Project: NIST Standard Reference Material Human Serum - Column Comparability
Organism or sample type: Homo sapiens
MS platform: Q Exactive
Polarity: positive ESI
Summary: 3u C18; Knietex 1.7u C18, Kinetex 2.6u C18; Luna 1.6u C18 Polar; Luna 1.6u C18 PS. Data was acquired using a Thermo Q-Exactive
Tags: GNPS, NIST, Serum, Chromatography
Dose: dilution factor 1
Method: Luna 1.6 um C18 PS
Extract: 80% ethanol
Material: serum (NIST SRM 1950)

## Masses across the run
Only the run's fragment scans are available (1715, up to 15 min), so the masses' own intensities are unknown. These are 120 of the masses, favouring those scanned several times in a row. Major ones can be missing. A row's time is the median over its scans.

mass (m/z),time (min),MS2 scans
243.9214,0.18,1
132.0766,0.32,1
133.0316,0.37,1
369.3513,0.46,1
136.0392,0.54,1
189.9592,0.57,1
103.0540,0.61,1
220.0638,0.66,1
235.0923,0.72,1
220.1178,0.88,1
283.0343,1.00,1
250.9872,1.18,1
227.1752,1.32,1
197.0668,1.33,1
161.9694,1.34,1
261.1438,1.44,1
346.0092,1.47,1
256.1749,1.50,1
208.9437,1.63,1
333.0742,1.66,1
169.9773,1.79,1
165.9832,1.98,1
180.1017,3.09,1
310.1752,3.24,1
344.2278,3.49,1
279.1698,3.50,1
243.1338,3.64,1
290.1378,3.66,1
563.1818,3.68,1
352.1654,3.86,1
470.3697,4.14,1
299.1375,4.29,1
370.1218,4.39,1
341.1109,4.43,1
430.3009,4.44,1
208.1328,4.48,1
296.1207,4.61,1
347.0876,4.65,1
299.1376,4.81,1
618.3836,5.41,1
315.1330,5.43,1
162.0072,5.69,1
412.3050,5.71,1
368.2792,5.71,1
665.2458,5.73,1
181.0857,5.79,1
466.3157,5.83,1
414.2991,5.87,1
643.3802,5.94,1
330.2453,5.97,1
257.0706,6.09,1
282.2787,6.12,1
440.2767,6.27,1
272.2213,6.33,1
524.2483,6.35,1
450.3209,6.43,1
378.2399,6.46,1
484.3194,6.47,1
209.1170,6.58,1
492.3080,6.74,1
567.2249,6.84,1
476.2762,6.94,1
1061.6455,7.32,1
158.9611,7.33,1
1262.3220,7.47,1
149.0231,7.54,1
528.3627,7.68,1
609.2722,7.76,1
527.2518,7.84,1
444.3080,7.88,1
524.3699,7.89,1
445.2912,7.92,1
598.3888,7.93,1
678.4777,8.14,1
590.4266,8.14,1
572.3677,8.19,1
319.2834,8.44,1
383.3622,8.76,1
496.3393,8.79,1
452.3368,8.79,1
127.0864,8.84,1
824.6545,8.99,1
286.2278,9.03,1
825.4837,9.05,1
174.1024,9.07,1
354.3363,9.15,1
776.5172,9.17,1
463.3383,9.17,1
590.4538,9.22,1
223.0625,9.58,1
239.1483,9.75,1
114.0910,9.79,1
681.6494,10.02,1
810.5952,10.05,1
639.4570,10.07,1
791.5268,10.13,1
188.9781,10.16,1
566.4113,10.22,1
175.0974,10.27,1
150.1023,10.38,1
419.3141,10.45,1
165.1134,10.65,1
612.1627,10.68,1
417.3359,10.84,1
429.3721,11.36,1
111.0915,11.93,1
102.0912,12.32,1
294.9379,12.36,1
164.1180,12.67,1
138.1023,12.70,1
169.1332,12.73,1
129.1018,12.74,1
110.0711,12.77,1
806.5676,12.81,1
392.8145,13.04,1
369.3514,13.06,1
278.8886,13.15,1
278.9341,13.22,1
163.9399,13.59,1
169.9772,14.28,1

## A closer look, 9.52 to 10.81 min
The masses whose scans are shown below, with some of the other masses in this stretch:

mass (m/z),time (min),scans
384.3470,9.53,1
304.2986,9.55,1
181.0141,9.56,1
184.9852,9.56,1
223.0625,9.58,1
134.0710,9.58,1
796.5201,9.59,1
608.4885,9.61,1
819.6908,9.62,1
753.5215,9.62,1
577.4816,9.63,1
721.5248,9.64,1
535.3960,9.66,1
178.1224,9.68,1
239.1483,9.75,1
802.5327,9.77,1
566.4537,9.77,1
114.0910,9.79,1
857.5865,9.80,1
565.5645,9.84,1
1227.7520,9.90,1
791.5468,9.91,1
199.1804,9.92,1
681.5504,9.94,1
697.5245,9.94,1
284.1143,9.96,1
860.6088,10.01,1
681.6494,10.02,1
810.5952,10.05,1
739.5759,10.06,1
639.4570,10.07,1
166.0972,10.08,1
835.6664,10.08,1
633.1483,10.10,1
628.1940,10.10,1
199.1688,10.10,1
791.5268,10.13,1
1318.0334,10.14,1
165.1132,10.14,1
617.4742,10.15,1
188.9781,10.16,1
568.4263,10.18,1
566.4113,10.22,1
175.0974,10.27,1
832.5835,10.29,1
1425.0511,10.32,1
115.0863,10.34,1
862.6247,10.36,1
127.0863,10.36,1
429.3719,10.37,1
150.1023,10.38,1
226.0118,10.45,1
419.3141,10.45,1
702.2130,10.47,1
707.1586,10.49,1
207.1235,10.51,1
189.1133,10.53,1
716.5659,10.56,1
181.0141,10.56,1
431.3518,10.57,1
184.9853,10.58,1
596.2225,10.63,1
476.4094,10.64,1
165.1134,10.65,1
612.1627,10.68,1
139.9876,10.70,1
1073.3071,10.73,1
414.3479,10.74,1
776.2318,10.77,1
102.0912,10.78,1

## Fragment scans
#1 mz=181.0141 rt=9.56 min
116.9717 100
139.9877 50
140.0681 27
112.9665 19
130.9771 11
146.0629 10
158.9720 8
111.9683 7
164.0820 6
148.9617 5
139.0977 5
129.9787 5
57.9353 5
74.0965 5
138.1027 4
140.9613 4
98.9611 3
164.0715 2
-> Likely inorganic or metal-containing ion.

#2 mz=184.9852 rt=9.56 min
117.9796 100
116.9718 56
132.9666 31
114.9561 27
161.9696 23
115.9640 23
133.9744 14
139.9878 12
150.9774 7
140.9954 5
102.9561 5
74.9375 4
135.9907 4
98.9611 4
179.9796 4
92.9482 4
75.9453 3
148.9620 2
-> Likely inorganic or metal-containing ion.

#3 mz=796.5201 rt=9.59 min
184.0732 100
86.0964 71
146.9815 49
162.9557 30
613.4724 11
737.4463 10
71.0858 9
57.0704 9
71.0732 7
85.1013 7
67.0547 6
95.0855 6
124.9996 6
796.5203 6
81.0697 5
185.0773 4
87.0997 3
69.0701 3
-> Tentative composition C45H76NNaO7P+. This ion alone may not settle the call.
Assigned peaks:
  796.5203 = C45H76NNaO7P+ (precursor)
  146.9815 = C2H5NaO4P+
  95.0855 = C7H11+
  86.0964 = C5H12N+
  85.1013 = C6H13+
  81.0697 = C6H9+
  71.0858 = C5H11+
  67.0547 = C5H7+
  57.0704 = C4H9+

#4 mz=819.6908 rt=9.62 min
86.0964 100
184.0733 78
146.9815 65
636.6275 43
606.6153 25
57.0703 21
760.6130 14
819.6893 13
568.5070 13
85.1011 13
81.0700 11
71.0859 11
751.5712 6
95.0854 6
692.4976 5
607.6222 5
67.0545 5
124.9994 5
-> Low-mass fragments fit 95.0854 C7H11+, 86.0964 C5H12N+, 85.1011 C6H13+, 81.0700 C6H9+, 71.0859 C5H11+, 57.0703 C4H9+.

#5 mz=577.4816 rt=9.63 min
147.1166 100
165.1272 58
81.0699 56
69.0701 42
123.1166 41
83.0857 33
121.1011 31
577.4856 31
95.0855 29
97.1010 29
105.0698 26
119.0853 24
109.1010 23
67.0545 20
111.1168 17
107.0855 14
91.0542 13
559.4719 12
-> Tentative composition C36H65O5+. This ion alone may not settle the call.
Assigned peaks:
  577.4856 = C36H65O5+ (precursor)
  559.4719 = C36H63O4+
  165.1272 = C11H17O+
  147.1166 = C11H15+
  123.1166 = C9H15+
  121.1011 = C9H13+
  119.0853 = C9H11+
  111.1168 = C8H15+
  109.1010 = C8H13+
  107.0855 = C8H11+
  105.0698 = C8H9+
  97.1010 = C7H13+
  95.0855 = C7H11+
  91.0542 = C7H7+
  83.0857 = C6H11+
  81.0699 = C6H9+
  69.0701 = C5H9+
  67.0545 = C5H7+

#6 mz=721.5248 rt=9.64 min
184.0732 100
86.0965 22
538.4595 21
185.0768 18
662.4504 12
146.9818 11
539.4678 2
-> The ion is C39H75N2NaO6P+.
Assigned peaks:
  662.4504 = C36H66NNaO6P+
  146.9818 = C2H5NaO4P+
  86.0965 = C5H12N+

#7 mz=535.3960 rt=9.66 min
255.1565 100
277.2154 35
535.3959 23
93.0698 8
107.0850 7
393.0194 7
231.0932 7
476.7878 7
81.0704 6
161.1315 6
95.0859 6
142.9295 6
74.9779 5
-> Tentative formulas, best first: C30H56NaO6+, score 0.22. Low-mass fragments fit 107.0850 C8H11+, 95.0859 C7H11+, 93.0698 C7H9+, 81.0704 C6H9+.

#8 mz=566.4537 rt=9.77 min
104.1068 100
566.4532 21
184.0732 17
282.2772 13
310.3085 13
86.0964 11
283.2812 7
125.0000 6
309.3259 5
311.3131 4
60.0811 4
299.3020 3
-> Ion C30H65NO6P+, likely [M+H]+ of C30H64NO6P; structure open. Class: Glycerophospholipids.
Assigned peaks:
  566.4532 = C30H65NO6P+ (precursor)
  184.0732 = C5H15NO4P+
  125.0000 = C2H6O4P+
  104.1068 = C5H14NO+
  86.0964 = C5H12N+
  60.0811 = C3H10N+

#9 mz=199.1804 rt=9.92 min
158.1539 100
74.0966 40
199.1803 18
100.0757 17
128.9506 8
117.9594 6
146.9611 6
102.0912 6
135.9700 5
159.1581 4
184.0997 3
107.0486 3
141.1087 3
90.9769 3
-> The ion is C11H23N2O+.
Assigned peaks:
  199.1803 = C11H23N2O+ (precursor)
  158.1539 = C9H20NO+
  102.0912 = C5H12NO+
  100.0757 = C5H10NO+
  74.0966 = C4H12N+

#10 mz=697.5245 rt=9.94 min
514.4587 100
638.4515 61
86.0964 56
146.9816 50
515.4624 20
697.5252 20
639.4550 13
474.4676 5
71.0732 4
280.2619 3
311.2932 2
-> The ion is C37H75N2NaO6P+. Class: Sphingolipids.
Assigned peaks:
  697.5252 = C37H75N2NaO6P+ (precursor)
  638.4515 = C34H66NNaO6P+
  514.4587 = C32H61NNaO2+
  474.4676 = C32H60NO+
  146.9816 = C2H5NaO4P+
  86.0964 = C5H12N+

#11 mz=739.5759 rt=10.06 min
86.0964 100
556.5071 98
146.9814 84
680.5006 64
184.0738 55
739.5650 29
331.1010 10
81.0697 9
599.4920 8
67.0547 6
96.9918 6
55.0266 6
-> Ion C40H81N2NaO6P+, likely [M+Na]+ of C40H81N2O6P; structure open. Class: Sphingolipids.
Assigned peaks:
  739.5650 = C40H81N2NaO6P+ (precursor)
  680.5006 = C37H72NNaO6P+
  146.9814 = C2H5NaO4P+
  86.0964 = C5H12N+
  81.0697 = C6H9+
  67.0547 = C5H7+

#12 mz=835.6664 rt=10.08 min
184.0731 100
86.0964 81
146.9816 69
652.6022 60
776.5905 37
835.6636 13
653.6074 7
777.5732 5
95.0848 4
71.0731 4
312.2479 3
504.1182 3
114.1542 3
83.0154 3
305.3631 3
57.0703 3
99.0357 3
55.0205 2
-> The ion is C47H93N2NaO6P+. Class: Sphingolipids.
Assigned peaks:
  835.6636 = C47H93N2NaO6P+ (precursor)
  776.5905 = C44H84NNaO6P+
  146.9816 = C2H5NaO4P+
  86.0964 = C5H12N+

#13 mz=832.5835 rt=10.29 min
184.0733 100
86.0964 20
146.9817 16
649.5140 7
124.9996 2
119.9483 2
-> Ion C48H83NO8P+, likely [M+H]+ of C48H82NO8P; structure open. Class: Glycerophospholipids.
Assigned peaks:
  649.5140 = C36H74O7P+
  184.0733 = C5H15NO4P+
  86.0964 = C5H12N+

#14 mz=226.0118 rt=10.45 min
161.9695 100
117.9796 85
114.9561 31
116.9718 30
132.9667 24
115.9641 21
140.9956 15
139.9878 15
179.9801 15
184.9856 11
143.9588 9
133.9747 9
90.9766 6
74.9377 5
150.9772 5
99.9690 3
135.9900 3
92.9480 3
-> Likely inorganic or metal-containing ion.

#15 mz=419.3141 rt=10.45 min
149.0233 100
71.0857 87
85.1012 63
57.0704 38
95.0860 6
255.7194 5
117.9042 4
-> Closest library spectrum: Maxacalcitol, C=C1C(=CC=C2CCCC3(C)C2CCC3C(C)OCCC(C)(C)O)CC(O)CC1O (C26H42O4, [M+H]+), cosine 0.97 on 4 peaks; too weak to name it. Tentative formulas, best first: C26H43O4+, score 0.84. Top candidate: [M+H]+ of C26H42O4. If C26H43O4+: fragment formulas: 149.0233 C8H5O3+, 95.0860 C7H11+, 85.1012 C6H13+, 71.0857 C5H11+, 57.0704 C4H9+.

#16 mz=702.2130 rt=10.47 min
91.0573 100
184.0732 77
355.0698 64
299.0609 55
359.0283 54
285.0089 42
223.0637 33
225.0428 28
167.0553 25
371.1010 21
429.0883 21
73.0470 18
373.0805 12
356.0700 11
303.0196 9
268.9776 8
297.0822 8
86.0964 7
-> Likely siloxane background ion.

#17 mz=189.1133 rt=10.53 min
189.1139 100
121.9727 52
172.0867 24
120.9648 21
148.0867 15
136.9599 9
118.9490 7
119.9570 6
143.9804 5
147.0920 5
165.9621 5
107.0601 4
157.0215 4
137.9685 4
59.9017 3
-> Likely inorganic or metal-containing ion.

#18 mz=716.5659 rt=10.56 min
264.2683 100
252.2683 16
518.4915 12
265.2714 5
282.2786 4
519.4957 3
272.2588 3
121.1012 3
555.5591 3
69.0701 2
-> Probably HexCer 34:1;O3, C40H77NO9, as [M+H]+.
Assigned peaks:
  518.4915 = C34H64NO2+
  282.2786 = C18H36NO+
  264.2683 = C18H34N+
  252.2683 = C17H34N+

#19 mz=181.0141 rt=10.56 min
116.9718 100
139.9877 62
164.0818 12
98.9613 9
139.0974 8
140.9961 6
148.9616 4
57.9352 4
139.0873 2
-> Likely inorganic or metal-containing ion.

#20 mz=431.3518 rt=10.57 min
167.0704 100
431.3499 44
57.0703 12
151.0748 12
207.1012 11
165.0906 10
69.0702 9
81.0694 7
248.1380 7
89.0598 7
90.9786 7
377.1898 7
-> Tentative composition C28H47O3+.
Assigned peaks:
  431.3499 = C28H47O3+ (precursor)
  207.1012 = C12H15O3+
  167.0704 = C9H11O3+
  165.0906 = C10H13O2+
  151.0748 = C9H11O2+
  81.0694 = C6H9+
  69.0702 = C5H9+
  57.0703 = C4H9+

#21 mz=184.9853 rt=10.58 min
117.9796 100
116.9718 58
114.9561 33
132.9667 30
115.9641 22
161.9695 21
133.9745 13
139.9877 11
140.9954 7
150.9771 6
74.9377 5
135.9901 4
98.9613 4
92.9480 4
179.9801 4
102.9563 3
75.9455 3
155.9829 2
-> Likely inorganic or metal-containing ion.

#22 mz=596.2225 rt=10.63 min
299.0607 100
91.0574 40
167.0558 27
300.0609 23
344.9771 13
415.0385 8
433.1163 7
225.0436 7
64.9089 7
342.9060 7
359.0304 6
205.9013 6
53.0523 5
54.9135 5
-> Likely siloxane background ion.

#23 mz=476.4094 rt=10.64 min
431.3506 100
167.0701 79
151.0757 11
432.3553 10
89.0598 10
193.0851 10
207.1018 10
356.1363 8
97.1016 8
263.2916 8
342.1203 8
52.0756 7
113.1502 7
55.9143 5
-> Tentative formulas, best first: C30H54NO3+, score 0.88. Top candidate: [M+H]+ of C30H53NO3. If C30H54NO3+: assigned ions: 431.3506 C28H47O3+, 207.1018 C12H15O3+, 193.0851 C11H13O3+, 167.0701 C9H11O3+, 151.0757 C9H11O2+, 97.1016 C7H13+. Losses from the precursor: C2H7N to 431.3506.

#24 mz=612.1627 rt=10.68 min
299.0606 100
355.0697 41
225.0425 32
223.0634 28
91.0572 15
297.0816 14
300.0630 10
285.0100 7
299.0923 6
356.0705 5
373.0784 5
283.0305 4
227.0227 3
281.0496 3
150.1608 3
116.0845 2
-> Likely siloxane background ion.

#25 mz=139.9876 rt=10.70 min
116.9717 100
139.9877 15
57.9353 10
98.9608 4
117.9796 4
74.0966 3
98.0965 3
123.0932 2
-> Likely nickel adduct ion: NiC4H6N2+.

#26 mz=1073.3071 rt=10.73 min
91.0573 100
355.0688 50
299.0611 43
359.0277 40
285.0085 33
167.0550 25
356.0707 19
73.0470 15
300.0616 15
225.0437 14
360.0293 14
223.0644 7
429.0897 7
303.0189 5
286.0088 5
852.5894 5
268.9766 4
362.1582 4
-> Likely siloxane background ion.

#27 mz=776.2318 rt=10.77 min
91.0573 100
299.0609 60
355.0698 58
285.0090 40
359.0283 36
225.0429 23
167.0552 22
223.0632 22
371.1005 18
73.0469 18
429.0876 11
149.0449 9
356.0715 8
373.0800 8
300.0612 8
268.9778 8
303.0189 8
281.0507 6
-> Likely siloxane background ion.

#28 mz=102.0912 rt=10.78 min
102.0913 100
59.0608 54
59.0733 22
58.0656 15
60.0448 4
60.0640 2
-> The ion is C5H12NO+.

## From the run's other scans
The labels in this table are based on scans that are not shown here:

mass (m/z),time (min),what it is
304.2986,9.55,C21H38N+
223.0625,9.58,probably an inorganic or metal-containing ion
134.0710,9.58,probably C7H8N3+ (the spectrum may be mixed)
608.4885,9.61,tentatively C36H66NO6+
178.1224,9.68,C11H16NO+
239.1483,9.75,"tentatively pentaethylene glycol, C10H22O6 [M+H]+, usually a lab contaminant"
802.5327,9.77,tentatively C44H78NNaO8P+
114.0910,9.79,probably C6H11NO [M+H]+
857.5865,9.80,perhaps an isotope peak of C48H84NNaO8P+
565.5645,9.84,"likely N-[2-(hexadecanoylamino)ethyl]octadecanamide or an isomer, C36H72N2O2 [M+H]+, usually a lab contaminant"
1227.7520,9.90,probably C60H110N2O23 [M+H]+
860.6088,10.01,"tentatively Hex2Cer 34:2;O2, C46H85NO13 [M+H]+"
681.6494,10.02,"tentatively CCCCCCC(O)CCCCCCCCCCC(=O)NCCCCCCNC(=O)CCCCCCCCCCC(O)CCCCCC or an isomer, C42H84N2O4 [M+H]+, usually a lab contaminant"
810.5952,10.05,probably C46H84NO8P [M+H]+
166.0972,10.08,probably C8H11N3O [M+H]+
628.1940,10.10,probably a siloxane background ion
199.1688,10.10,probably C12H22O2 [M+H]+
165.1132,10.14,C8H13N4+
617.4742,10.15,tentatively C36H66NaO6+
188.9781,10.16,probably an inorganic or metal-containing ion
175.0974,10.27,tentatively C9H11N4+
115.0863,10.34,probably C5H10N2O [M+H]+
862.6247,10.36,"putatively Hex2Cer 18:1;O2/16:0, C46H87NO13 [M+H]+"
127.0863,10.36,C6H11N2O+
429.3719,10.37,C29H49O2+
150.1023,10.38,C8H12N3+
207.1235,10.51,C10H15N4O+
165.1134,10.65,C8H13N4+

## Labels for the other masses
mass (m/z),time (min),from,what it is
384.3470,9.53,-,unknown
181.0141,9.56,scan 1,probably an inorganic or metal-containing ion
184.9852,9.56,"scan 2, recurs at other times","probably an inorganic or metal-containing ion (perhaps background, or a peak's tail)"
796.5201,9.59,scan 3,tentatively C45H76NNaO7P+
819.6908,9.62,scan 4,unknown
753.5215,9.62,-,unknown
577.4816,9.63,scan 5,tentatively C36H65O5+
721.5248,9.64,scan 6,C39H75N2NaO6P+
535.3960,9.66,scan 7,unknown
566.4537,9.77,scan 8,probably C30H64NO6P [M+H]+
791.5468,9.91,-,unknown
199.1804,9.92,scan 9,C11H23N2O+
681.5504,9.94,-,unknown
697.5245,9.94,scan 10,C37H75N2NaO6P+
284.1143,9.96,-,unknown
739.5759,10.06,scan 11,probably C40H81N2O6P [M+Na]+
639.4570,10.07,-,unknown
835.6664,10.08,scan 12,C47H93N2NaO6P+
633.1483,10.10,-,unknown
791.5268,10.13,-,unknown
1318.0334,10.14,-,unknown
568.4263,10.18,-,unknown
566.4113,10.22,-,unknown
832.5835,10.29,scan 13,probably C48H82NO8P [M+H]+
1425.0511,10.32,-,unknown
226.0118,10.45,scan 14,probably an inorganic or metal-containing ion
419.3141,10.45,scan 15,unknown
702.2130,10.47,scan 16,probably a siloxane background ion
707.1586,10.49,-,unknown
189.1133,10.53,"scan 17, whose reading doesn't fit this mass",unknown
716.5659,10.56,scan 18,"likely HexCer 34:1;O3, C40H77NO9 [M+H]+"
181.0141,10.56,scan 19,probably an inorganic or metal-containing ion
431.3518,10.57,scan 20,tentatively C28H47O3+
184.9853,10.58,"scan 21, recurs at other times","probably an inorganic or metal-containing ion (perhaps background, or a peak's tail)"
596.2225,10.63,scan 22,probably a siloxane background ion
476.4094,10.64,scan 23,unknown
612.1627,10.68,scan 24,probably a siloxane background ion
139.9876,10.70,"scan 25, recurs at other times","probably a nickel adduct ion (perhaps background, or a peak's tail)"
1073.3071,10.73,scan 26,probably a siloxane background ion
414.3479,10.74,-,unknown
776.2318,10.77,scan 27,probably a siloxane background ion
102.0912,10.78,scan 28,probably C5H12NO+